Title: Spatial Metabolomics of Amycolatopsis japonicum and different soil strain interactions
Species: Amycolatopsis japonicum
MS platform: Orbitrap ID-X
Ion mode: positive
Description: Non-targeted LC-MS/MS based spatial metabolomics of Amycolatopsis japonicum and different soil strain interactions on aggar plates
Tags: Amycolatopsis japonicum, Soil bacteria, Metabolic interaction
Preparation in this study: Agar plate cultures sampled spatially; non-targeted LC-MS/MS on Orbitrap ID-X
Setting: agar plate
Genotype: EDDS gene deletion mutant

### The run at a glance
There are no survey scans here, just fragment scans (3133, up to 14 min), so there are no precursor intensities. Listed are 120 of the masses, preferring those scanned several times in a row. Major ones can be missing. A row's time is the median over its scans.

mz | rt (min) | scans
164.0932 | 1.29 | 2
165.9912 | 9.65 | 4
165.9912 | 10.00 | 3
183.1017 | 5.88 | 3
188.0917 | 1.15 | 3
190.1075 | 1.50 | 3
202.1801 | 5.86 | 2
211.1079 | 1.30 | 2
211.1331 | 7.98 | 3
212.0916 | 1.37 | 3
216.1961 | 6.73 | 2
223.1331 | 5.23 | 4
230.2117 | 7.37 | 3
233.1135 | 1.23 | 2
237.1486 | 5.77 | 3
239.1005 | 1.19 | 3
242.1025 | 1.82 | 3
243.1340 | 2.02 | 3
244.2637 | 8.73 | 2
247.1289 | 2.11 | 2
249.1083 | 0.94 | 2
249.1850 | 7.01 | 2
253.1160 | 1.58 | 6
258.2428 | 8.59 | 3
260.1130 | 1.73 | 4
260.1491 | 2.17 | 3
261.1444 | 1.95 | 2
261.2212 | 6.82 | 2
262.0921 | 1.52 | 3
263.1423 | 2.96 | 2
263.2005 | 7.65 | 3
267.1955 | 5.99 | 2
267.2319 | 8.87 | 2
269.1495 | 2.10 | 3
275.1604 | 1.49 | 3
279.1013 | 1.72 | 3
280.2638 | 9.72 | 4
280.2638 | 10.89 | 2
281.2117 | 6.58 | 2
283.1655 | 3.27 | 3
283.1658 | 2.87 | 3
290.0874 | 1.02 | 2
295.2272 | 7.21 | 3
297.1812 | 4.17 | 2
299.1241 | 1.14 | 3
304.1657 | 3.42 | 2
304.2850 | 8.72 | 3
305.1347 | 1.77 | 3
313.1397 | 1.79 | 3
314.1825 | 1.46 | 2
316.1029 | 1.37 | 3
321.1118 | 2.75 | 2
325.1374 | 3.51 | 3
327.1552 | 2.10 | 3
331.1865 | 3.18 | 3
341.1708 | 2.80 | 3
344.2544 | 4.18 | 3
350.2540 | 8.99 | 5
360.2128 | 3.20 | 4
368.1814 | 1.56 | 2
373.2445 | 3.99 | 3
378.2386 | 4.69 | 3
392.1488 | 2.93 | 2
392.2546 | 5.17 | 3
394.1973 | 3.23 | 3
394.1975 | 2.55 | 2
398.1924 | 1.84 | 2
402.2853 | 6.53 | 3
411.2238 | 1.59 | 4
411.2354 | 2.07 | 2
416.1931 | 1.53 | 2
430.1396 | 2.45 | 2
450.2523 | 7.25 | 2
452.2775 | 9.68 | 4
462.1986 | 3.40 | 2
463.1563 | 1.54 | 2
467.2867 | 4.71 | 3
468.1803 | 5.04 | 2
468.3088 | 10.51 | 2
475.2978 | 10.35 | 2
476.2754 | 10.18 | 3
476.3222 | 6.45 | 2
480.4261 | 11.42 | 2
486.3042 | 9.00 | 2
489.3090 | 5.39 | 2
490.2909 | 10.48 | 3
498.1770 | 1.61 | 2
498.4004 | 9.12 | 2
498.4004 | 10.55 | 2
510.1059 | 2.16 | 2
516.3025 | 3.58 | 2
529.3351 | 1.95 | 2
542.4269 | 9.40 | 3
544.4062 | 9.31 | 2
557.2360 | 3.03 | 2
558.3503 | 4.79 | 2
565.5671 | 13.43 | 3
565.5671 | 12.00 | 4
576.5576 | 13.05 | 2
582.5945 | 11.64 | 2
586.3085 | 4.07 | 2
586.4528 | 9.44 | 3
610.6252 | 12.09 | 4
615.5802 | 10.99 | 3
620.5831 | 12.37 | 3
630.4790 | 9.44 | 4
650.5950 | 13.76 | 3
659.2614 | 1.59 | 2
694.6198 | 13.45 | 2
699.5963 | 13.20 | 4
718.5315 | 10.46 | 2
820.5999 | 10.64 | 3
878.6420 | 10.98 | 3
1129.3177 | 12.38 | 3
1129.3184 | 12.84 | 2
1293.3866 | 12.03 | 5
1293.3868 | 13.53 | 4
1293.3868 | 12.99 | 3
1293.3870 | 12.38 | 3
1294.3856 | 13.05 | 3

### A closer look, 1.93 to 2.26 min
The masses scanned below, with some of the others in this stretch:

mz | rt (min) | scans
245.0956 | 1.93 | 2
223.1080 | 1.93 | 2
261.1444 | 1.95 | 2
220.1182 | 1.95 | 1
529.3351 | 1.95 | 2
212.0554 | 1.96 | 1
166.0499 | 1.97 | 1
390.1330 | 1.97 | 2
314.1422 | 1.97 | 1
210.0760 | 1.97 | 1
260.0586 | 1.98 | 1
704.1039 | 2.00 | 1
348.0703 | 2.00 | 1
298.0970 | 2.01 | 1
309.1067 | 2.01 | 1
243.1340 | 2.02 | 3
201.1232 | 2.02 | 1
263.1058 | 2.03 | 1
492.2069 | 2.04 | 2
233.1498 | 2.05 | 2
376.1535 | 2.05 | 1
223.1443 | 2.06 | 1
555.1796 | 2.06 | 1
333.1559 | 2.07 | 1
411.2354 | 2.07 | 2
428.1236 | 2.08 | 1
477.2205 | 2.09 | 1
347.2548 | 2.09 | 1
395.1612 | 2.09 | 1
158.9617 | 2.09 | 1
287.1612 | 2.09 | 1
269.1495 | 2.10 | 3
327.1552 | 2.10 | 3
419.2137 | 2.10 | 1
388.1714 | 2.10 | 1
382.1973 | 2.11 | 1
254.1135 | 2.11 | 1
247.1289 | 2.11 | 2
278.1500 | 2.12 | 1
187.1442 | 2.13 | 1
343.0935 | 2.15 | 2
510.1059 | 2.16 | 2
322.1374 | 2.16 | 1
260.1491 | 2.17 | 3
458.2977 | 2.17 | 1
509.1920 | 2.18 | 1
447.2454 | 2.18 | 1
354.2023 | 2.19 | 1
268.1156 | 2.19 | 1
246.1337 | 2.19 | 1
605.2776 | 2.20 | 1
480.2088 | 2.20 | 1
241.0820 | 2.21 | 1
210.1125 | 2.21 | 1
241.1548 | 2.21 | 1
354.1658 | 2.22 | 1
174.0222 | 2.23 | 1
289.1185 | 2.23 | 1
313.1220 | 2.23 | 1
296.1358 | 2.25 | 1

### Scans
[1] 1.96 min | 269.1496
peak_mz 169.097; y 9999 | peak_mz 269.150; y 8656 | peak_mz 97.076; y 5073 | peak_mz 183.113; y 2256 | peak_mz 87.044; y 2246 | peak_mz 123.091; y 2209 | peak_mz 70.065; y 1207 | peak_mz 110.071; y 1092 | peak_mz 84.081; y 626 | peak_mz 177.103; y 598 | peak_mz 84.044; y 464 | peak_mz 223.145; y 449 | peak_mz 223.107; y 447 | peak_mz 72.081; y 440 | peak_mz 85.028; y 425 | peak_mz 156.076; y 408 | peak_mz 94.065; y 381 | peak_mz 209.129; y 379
Composition C13H21N2O4+; not identified further.
Peak assignments:
70.065 C4H8N+
72.081 C4H10N+
84.044 C4H6NO+
84.081 C5H10N+
85.028 C4H5O2+
87.044 C4H7O2+
97.076 C5H9N2+
123.091 C7H11N2+
169.097 C8H13N2O2+
183.113 C9H15N2O2+ loss of C4H6O2
223.107 C11H15N2O3+ loss of C2H6O
269.150 C13H21N2O4+ precursor

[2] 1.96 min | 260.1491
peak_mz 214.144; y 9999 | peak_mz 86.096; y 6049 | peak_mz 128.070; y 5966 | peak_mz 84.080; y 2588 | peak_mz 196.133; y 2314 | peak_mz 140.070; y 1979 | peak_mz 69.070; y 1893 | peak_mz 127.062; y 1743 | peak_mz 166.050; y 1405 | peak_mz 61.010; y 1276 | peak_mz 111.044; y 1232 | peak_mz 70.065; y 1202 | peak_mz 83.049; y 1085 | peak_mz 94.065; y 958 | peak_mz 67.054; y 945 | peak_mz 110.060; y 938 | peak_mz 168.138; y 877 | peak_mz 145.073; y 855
Ion C12H22NO5+, likely [M+H]+ of C12H21NO5; structure open. Likely class: Carboxylic acids and derivatives.
Peak assignments:
67.054 C5H7+
69.070 C5H9+
70.065 C4H8N+
83.049 C5H7O+
84.080 C5H10N+
86.096 C5H12N+
94.065 C6H8N+
110.060 C6H8NO+
111.044 C6H7O2+
128.070 C6H10NO2+
140.070 C7H10NO2+
168.138 C10H18NO+ loss of C2H4O4
196.133 C11H18NO2+ loss of CH2O2 + H2O
214.144 C11H20NO3+ loss of CH2O2
Chance of each structure for C12H21NO5 [M+H]+:
CC(=O)C(CCC(=O)O)NC(CC(C)C)C(=O)O (in silico), p=0.10
none of these, p=0.90

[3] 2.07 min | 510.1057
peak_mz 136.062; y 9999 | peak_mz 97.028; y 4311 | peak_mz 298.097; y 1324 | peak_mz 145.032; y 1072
Ion C16H25N5O10PS+, likely [M+H]+ of C16H24N5O10PS; structure open.
Peak assignments:
97.028 C5H5O2+
136.062 C5H6N5+
145.032 C6H9O2S+
Chance of each structure for C16H24N5O10PS [M+H]+:
CSCC1OC(n2cnc3c(=N)n(C4OC(COP(=O)(O)O)C(O)C4O)cnc32)C(O)C1O (in silico), p=0.11
none of these, p=0.89

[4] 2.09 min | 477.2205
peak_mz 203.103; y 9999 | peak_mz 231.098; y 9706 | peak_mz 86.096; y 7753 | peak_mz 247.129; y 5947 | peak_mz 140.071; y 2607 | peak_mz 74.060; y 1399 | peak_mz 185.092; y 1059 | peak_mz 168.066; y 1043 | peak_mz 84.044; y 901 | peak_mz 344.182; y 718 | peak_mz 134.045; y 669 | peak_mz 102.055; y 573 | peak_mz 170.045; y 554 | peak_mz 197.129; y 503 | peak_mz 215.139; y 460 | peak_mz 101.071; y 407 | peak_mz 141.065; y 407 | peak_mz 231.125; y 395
Ion C19H33N4O10+, likely [M+H]+ of C19H32N4O10; structure open.
Peak assignments:
74.060 C3H8NO+
84.044 C4H6NO+
86.096 C5H12N+
101.071 C4H9N2O+
102.055 C4H8NO2+
134.045 C4H8NO4+
140.071 C7H10NO2+
141.065 C6H9N2O2+
168.066 C8H10NO3+
170.045 C7H8NO4+
185.092 C8H13N2O3+
197.129 C10H17N2O2+
203.103 C8H15N2O4+
215.139 C10H19N2O3+
231.098 C9H15N2O5+
247.129 C10H19N2O5+

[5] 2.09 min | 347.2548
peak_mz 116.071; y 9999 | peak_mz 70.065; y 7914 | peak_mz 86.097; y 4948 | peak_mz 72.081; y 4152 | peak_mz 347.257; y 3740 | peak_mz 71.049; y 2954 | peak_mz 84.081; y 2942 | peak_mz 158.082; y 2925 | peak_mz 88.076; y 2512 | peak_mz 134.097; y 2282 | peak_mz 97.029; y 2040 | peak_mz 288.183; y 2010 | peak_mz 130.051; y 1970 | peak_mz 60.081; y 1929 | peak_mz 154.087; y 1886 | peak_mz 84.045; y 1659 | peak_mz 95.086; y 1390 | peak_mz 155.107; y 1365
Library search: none. No confident formula. By mass alone: 97.029 C5H5O2+, 95.086 C7H11+, 88.076 C4H10NO+, 86.097 C5H12N+, 84.081 C5H10N+, 84.045 C4H6NO+, 72.081 C4H10N+, 71.049 C4H7O+, 70.065 C4H8N+, 60.081 C3H10N+.

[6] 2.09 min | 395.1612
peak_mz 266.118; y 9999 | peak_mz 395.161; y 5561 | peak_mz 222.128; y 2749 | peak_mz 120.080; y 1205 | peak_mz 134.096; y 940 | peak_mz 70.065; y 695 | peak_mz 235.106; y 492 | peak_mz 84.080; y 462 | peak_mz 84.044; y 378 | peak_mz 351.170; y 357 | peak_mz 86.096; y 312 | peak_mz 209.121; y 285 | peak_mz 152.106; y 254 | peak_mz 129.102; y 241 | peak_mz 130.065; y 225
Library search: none. Tentative formulas, best first: C22H23N2O5+, score 0.35. Neutral losses: C5H7NO3 to 266.118. By mass alone: 134.096 C9H12N+, 120.080 C8H10N+, 70.065 C4H8N+.

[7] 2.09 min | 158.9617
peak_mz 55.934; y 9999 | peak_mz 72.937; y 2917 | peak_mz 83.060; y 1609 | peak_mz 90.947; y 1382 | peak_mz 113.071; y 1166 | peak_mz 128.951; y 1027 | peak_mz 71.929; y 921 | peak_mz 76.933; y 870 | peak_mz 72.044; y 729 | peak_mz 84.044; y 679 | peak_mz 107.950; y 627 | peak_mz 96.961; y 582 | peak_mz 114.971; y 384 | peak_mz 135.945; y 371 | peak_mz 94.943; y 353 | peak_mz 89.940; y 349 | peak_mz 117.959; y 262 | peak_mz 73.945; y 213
Likely salt cluster ion.

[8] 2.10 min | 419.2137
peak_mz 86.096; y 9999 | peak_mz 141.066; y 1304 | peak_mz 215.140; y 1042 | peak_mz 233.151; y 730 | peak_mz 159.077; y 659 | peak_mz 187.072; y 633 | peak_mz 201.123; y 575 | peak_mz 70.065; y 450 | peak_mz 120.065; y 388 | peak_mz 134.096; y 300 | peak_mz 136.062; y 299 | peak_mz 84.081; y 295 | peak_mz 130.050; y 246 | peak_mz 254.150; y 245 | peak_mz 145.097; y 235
Ion C17H31N4O8+, likely [M+H]+ of C17H30N4O8; structure open. Likely class: Polypeptides.
Peak assignments:
70.065 C4H8N+
86.096 C5H12N+
141.066 C6H9N2O2+
159.077 C6H11N2O3+
187.072 C7H11N2O4+
201.123 C9H17N2O3+
215.140 C10H19N2O3+

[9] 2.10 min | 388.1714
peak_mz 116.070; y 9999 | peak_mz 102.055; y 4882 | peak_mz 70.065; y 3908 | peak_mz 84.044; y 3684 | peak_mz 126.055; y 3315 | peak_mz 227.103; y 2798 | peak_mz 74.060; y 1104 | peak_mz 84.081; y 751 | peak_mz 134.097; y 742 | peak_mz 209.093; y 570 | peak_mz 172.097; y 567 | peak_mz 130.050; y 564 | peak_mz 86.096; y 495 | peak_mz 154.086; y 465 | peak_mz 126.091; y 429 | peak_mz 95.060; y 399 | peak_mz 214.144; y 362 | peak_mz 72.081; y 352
Ion C16H26N3O8+, likely [M+H]+ of C16H25N3O8; structure open.
Peak assignments:
70.065 C4H8N+
74.060 C3H8NO+
84.044 C4H6NO+
84.081 C5H10N+
86.096 C5H12N+
102.055 C4H8NO2+
116.070 C5H10NO2+
126.055 C6H8NO2+
126.091 C7H12NO+
130.050 C5H8NO3+
134.097 C9H12N+
154.086 C8H12NO2+
172.097 C8H14NO3+
227.103 C10H15N2O4+

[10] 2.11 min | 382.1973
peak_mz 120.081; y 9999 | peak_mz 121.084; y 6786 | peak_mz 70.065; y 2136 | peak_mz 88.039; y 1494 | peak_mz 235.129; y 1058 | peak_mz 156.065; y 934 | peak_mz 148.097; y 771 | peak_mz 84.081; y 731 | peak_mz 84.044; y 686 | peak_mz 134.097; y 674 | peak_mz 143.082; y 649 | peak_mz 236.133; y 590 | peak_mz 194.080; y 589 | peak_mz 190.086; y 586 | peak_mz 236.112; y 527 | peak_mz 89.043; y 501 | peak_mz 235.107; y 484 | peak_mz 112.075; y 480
Tentative composition C18H28N3O6+.
Peak assignments:
70.065 C4H8N+
84.044 C4H6NO+
84.081 C5H10N+
88.039 C3H6NO2+
112.075 C6H10NO+
120.081 C8H10N+
134.097 C9H12N+
143.082 C6H11N2O2+
148.097 C6H14NO3+
156.065 C7H10NO3+
190.086 C11H12NO2+
194.080 C10H12NO3+
235.107 C12H15N2O3+
235.129 C9H19N2O5+
236.112 C9H18NO6+

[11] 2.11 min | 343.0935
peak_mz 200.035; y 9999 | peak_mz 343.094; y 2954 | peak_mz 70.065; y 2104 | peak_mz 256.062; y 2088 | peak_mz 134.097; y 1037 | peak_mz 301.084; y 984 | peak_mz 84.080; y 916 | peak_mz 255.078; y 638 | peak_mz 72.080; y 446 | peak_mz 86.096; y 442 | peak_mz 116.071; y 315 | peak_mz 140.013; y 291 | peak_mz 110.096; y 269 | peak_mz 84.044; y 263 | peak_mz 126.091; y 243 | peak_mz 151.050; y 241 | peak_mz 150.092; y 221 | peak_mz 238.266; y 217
Tentative composition C12H20N2NaO6S+. Another ion of the same compound would help confirm this.
Peak assignments:
70.065 C4H8N+
72.080 C4H10N+
84.080 C5H10N+
86.096 C5H12N+
134.097 C9H12N+
200.035 C6H11NNaO3S+
255.078 C9H16N2NaO3S+ loss of C3H4O3
256.062 C9H15NNaO4S+ loss of C3H5NO2
343.094 C12H20N2NaO6S+ precursor

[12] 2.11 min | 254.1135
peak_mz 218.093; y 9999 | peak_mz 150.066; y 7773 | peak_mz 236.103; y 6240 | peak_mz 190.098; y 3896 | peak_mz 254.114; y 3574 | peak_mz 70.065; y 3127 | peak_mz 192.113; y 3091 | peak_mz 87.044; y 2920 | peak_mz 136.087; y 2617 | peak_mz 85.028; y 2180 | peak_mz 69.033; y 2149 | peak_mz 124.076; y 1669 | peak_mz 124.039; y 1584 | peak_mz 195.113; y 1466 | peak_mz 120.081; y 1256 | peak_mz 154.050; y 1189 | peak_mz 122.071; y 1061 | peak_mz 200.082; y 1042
Ion C11H16N3O4+, likely [M+H]+ of C11H15N3O4; structure open.
Peak assignments:
69.033 C4H5O+
70.065 C4H8N+
85.028 C4H5O2+
87.044 C4H7O2+
120.081 C8H10N+
122.071 C6H8N3+
124.039 C6H6NO2+
124.076 C7H10NO+
136.087 C7H10N3+
150.066 C7H8N3O+
154.050 C7H8NO3+
190.098 C10H12N3O+ loss of CH2O2 + H2O
192.113 C10H14N3O+ loss of CH2O3
195.113 C10H15N2O2+ loss of CHNO2
200.082 C11H10N3O+ loss of 3 H2O
218.093 C11H12N3O2+ loss of 2 H2O
236.103 C11H14N3O3+ loss of H2O
254.114 C11H16N3O4+ precursor

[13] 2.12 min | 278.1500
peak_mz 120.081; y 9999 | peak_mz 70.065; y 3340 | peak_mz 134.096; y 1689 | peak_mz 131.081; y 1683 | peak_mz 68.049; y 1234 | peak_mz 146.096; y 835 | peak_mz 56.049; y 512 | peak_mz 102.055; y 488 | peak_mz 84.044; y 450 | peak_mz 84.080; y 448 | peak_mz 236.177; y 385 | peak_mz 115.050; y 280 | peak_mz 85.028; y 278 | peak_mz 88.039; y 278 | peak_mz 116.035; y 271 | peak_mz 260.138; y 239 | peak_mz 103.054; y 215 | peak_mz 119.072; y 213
Ion C14H20N3O3+, likely [M+H]+ of C14H19N3O3; structure open. Likely class: Carboxylic acids and derivatives.
Peak assignments:
56.049 C3H6N+
68.049 C4H6N+
70.065 C4H8N+
84.044 C4H6NO+
84.080 C5H10N+
102.055 C4H8NO2+
120.081 C8H10N+
131.081 C5H11N2O2+
134.096 C9H12N+
146.096 C10H12N+

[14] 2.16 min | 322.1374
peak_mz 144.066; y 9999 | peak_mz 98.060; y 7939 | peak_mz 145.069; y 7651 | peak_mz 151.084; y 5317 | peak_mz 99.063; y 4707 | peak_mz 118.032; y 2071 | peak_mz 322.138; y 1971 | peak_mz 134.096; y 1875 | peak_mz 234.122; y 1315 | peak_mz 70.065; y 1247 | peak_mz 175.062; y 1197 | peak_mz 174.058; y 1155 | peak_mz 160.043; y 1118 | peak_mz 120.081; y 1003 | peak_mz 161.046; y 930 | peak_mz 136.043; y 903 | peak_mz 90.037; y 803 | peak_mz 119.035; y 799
Composition C13H21N3NaO5+; not identified further. Another ion of the same compound would help confirm this.
Peak assignments:
70.065 C4H8N+
98.060 C5H8NO+
120.081 C8H10N+
134.096 C9H12N+
144.066 C6H10NO3+
151.084 C6H12N2NaO+
175.062 C10H9NO2+•
234.122 C10H17N3NaO2+ loss of C3H4O3
322.138 C13H21N3NaO5+ precursor

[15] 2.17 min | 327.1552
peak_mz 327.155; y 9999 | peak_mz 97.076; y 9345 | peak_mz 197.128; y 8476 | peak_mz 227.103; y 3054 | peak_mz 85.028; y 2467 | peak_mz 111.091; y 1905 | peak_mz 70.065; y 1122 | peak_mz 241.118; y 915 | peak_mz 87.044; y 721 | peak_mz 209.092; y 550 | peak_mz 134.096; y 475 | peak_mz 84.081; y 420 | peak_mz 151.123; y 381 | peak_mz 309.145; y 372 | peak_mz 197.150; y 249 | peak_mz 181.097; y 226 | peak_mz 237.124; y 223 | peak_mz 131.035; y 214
Tentative composition C15H23N2O6+.
Peak assignments:
70.065 C4H8N+
84.081 C5H10N+
85.028 C4H5O2+
87.044 C4H7O2+
97.076 C5H9N2+
111.091 C6H11N2+
134.096 C9H12N+
151.123 C9H15N2+
197.128 C10H17N2O2+
209.092 C10H13N2O3+
227.103 C10H15N2O4+
241.118 C11H17N2O4+ loss of C4H6O2
327.155 C15H23N2O6+ precursor

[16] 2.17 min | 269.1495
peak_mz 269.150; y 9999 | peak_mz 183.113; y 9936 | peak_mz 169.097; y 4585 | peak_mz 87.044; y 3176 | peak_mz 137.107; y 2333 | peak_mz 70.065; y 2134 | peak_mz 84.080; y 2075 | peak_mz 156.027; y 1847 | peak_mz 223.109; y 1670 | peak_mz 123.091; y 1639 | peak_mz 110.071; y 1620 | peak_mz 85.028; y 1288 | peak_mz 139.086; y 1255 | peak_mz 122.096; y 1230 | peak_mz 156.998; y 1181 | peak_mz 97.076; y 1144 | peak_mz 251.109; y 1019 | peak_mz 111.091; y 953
Tentative composition C13H21N2O4+.
Peak assignments:
70.065 C4H8N+
84.080 C5H10N+
85.028 C4H5O2+
87.044 C4H7O2+
97.076 C5H9N2+
111.091 C6H11N2+
122.096 C8H12N+
123.091 C7H11N2+
137.107 C8H13N2+
139.086 C7H11N2O+
169.097 C8H13N2O2+
183.113 C9H15N2O2+ loss of C4H6O2
269.150 C13H21N2O4+ precursor

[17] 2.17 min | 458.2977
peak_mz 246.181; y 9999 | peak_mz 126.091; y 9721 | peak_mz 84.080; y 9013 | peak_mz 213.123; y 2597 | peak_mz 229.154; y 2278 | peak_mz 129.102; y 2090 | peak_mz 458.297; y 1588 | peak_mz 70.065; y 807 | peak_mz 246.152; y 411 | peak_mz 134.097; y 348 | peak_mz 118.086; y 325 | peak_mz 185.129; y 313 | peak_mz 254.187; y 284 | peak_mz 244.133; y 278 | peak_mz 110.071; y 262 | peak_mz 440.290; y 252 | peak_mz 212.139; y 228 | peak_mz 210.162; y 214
Composition C21H40N5O6+; not identified further.
Peak assignments:
70.065 C4H8N+
84.080 C5H10N+
126.091 C7H12NO+
129.102 C6H13N2O+
213.123 C10H17N2O3+
229.154 C11H21N2O3+
246.181 C11H24N3O3+
458.297 C21H40N5O6+ precursor

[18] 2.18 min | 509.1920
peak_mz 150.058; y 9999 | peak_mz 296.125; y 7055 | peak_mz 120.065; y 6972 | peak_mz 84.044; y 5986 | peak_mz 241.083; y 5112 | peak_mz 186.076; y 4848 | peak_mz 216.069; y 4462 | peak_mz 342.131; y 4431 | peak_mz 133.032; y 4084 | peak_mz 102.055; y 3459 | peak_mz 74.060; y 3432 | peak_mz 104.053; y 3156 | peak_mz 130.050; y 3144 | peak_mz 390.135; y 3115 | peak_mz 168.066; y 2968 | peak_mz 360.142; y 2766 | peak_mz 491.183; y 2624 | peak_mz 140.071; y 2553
Ion C19H33N4O10S+, likely [M+H]+ of C19H32N4O10S; structure open.
Peak assignments:
74.060 C3H8NO+
84.044 C4H6NO+
102.055 C4H8NO2+
104.053 C4H10NS+
120.065 C4H10NO3+
130.050 C5H8NO3+
133.032 C5H9O2S+
140.071 C7H10NO2+
150.058 C5H12NO2S+
168.066 C8H10NO3+
186.076 C8H12NO4+
216.069 C9H14NO3S+
241.083 C10H13N2O5+

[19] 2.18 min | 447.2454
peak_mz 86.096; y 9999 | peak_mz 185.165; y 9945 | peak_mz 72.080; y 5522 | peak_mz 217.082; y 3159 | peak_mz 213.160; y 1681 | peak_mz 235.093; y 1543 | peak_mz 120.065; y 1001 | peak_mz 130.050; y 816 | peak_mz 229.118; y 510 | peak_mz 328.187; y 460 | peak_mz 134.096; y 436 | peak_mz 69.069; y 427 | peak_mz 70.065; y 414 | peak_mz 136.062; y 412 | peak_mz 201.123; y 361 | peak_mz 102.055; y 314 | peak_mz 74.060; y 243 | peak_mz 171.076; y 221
Ion C19H35N4O8+, likely [M+H]+ of C19H34N4O8; structure open. Likely class: Polypeptides.
Peak assignments:
69.069 C5H9+
70.065 C4H8N+
72.080 C4H10N+
86.096 C5H12N+
120.065 C4H10NO3+
130.050 C5H8NO3+
134.096 C9H12N+
185.165 C10H21N2O+
213.160 C11H21N2O2+
217.082 C8H13N2O5+
229.118 C10H17N2O4+
235.093 C8H15N2O6+
328.187 C15H26N3O5+
Chance of each structure for C19H34N4O8 [M+H]+:
CCC(C)C(N)C(=O)NC(C(=O)NC(CCC(=O)O)C(=O)NC(CO)C(=O)O)C(C)C (in silico), p=0.19
none of these, p=0.81

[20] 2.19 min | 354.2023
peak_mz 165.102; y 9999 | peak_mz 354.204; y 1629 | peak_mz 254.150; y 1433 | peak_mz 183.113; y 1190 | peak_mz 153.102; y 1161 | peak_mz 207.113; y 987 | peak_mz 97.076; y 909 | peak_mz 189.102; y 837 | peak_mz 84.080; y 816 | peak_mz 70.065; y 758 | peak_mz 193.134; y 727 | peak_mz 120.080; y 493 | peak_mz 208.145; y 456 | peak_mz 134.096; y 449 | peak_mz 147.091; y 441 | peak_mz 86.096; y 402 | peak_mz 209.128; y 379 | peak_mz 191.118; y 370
Tentative composition C17H28N3O5+.
Peak assignments:
70.065 C4H8N+
84.080 C5H10N+
86.096 C5H12N+
97.076 C5H9N2+
120.080 C8H10N+
134.096 C9H12N+
147.091 C9H11N2+
153.102 C8H13N2O+
165.102 C9H13N2O+
183.113 C9H15N2O2+
189.102 C11H13N2O+
193.134 C11H17N2O+
207.113 C11H15N2O2+
254.150 C12H20N3O3+
354.204 C17H28N3O5+ precursor

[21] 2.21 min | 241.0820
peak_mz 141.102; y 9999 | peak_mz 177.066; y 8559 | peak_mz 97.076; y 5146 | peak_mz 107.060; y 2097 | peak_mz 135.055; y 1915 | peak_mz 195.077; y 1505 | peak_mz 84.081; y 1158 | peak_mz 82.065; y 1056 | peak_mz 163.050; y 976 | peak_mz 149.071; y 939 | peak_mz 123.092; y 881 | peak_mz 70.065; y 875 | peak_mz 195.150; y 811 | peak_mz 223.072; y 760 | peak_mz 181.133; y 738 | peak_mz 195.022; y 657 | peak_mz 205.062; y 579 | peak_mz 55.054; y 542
Composition C10H13N2O5+; not identified further.
Peak assignments:
55.054 C4H7+
70.065 C4H8N+
82.065 C5H8N+
84.081 C5H10N+
97.076 C5H9N2+
107.060 C6H7N2+
123.092 C7H11N2+
135.055 C7H7N2O+
141.102 C7H13N2O+ loss of C3O4
149.071 C8H9N2O+ loss of C2H4O4
163.050 C8H7N2O2+ loss of C2H6O3
177.066 C9H9N2O2+ loss of CH2O2 + H2O
195.077 C9H11N2O3+ loss of CH2O2
205.062 C10H9N2O3+ loss of 2 H2O
223.072 C10H11N2O4+ loss of H2O

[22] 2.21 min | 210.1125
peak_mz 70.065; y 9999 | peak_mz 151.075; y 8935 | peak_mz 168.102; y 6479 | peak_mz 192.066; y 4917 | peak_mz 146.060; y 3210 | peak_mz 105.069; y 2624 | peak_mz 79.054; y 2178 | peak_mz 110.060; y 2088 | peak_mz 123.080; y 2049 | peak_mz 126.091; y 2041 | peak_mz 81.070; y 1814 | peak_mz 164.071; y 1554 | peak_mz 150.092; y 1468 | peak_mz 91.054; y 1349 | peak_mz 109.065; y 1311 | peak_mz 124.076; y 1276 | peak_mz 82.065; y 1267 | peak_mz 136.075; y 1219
Composition C11H16NO3+; not identified further.
Peak assignments:
70.065 C4H8N+
79.054 C6H7+
81.070 C6H9+
82.065 C5H8N+
91.054 C7H7+
105.069 C8H9+
109.065 C7H9O+
110.060 C6H8NO+
123.080 C8H11O+ loss of C3H5NO2
124.076 C7H10NO+ loss of C4H6O2
126.091 C7H12NO+ loss of C4H4O2
136.075 C8H10NO+ loss of C3H6O2
146.060 C9H8NO+
150.092 C9H12NO+ loss of C2H4O2
151.075 C9H11O2+ loss of C2H5NO
164.071 C9H10NO2+ loss of C2H6O
168.102 C9H14NO2+ loss of C2H2O

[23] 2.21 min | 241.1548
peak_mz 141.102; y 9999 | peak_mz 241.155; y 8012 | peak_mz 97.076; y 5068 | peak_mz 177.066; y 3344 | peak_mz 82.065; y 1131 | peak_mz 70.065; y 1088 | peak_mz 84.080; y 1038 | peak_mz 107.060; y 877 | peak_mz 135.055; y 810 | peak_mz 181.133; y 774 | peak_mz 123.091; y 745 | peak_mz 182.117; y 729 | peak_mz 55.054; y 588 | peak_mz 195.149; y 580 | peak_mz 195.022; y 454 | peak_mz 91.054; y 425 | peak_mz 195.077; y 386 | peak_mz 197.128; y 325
Composition C12H21N2O3+; not identified further.
Peak assignments:
55.054 C4H7+
70.065 C4H8N+
82.065 C5H8N+
84.080 C5H10N+
91.054 C7H7+
97.076 C5H9N2+
107.060 C6H7N2+
123.091 C7H11N2+
141.102 C7H13N2O+
181.133 C10H17N2O+ loss of C2H4O2
182.117 C10H16NO2+ loss of C2H5NO
195.149 C11H19N2O+ loss of CH2O2
241.155 C12H21N2O3+ precursor

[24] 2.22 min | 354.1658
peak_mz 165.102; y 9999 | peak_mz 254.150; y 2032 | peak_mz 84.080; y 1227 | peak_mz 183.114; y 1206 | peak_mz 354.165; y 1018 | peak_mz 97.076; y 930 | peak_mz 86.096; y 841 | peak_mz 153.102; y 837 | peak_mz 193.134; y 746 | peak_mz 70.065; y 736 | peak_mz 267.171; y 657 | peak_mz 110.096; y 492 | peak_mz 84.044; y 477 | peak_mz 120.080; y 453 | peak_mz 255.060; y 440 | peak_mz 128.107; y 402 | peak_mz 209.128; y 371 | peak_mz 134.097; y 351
Formula only (level 4): C16H23N3O6, [M+H]+.
Peak assignments:
70.065 C4H8N+
84.044 C4H6NO+
84.080 C5H10N+
86.096 C5H12N+
97.076 C5H9N2+
110.096 C7H12N+
120.080 C8H10N+
128.107 C7H14NO+
153.102 C8H13N2O+
165.102 C9H13N2O+
183.114 C9H15N2O2+
193.134 C11H17N2O+
254.150 C12H20N3O3+
255.060 C10H11N2O6+ loss of C6H13N
267.171 C14H23N2O3+ loss of C2HNO3
354.165 C16H24N3O6+ precursor

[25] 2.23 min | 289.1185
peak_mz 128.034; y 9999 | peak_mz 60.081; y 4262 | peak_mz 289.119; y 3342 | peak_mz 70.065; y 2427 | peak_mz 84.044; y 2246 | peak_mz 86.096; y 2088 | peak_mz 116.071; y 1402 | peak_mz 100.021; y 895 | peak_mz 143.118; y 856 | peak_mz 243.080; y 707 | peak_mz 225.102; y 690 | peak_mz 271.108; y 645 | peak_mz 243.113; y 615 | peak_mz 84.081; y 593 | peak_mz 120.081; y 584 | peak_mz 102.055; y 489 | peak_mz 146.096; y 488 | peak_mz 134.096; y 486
Tentative composition C15H17N2O4+.
Peak assignments:
60.081 C3H10N+
70.065 C4H8N+
84.044 C4H6NO+
84.081 C5H10N+
86.096 C5H12N+
102.055 C4H8NO2+
116.071 C5H10NO2+
120.081 C8H10N+
128.034 C5H6NO3+
134.096 C9H12N+
146.096 C10H12N+
225.102 C14H13N2O+ loss of CH2O2 + H2O
243.113 C14H15N2O2+ loss of CH2O2
271.108 C15H15N2O3+ loss of H2O
289.119 C15H17N2O4+ precursor

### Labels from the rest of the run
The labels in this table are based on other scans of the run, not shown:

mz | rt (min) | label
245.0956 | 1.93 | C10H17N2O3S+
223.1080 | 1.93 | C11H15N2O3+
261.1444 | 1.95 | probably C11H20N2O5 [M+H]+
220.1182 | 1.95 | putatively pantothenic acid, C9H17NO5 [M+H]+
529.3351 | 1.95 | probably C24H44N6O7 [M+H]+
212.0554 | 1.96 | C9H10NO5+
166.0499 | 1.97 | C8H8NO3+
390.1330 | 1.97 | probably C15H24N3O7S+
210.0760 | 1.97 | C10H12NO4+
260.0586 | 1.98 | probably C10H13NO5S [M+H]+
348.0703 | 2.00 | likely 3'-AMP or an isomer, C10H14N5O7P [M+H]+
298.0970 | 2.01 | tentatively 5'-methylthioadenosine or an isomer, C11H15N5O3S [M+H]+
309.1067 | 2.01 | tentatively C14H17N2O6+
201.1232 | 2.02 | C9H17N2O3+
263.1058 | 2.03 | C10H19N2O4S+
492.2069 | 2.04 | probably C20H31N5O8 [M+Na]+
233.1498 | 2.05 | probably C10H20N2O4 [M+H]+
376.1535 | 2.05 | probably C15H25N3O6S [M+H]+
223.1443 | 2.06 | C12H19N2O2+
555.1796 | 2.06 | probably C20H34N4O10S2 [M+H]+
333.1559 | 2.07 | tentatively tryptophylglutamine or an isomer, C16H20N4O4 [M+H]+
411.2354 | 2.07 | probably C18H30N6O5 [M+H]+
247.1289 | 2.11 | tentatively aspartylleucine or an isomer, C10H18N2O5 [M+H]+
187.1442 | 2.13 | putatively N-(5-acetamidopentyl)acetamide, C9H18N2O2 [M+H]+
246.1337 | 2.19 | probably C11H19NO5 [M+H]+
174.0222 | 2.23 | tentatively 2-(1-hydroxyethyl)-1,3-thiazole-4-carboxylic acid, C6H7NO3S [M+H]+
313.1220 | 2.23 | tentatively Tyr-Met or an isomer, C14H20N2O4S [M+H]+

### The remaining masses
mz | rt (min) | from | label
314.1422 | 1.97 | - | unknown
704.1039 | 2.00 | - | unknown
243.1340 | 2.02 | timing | probably [M+H-H2O]+ of the molecule that gives 261.1444 (C11H20N2O5)
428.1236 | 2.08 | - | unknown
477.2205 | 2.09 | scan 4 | probably C19H32N4O10 [M+H]+
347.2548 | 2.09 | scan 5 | unknown
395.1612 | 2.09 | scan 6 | unknown
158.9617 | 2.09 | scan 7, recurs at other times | probably a salt cluster ion (perhaps background, or a peak's tail)
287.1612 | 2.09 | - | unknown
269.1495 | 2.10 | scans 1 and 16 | C13H21N2O4+
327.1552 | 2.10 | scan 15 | tentatively C15H23N2O6+
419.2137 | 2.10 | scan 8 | probably C17H30N4O8 [M+H]+
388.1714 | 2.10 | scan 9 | probably C16H25N3O8 [M+H]+
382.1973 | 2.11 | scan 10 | tentatively C18H28N3O6+
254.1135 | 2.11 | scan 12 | probably C11H15N3O4 [M+H]+
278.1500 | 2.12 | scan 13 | probably C14H19N3O3 [M+H]+
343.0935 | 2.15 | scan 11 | tentatively C12H20N2NaO6S+
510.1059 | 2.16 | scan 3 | probably C16H24N5O10PS [M+H]+
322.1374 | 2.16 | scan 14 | probably C13H21N3NaO5+
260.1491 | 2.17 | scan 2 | probably C12H21NO5 [M+H]+
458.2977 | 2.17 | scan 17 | C21H40N5O6+
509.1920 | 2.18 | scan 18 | probably C19H32N4O10S [M+H]+
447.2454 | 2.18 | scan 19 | probably C19H34N4O8 [M+H]+
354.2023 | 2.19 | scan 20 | tentatively C17H28N3O5+
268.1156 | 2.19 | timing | probably [M+Na]+ of the molecule that gives 246.1337 (C11H19NO5)
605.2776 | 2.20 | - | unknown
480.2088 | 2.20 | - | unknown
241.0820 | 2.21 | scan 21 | C10H13N2O5+
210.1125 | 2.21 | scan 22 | C11H16NO3+
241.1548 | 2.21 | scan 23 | C12H21N2O3+
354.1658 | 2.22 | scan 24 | probably C16H23N3O6 [M+H]+
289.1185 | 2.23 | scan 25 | tentatively C15H17N2O4+
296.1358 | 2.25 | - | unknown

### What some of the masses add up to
- At 1.95 min, 2 masses probably come from one molecule, C11H20N2O5: 261.1444 [M+H]+ and 243.1340 [M+H-H2O]+.
- At 2.19 min, 2 masses probably come from one molecule, C11H19NO5: 246.1337 [M+H]+ and 268.1156 [M+Na]+.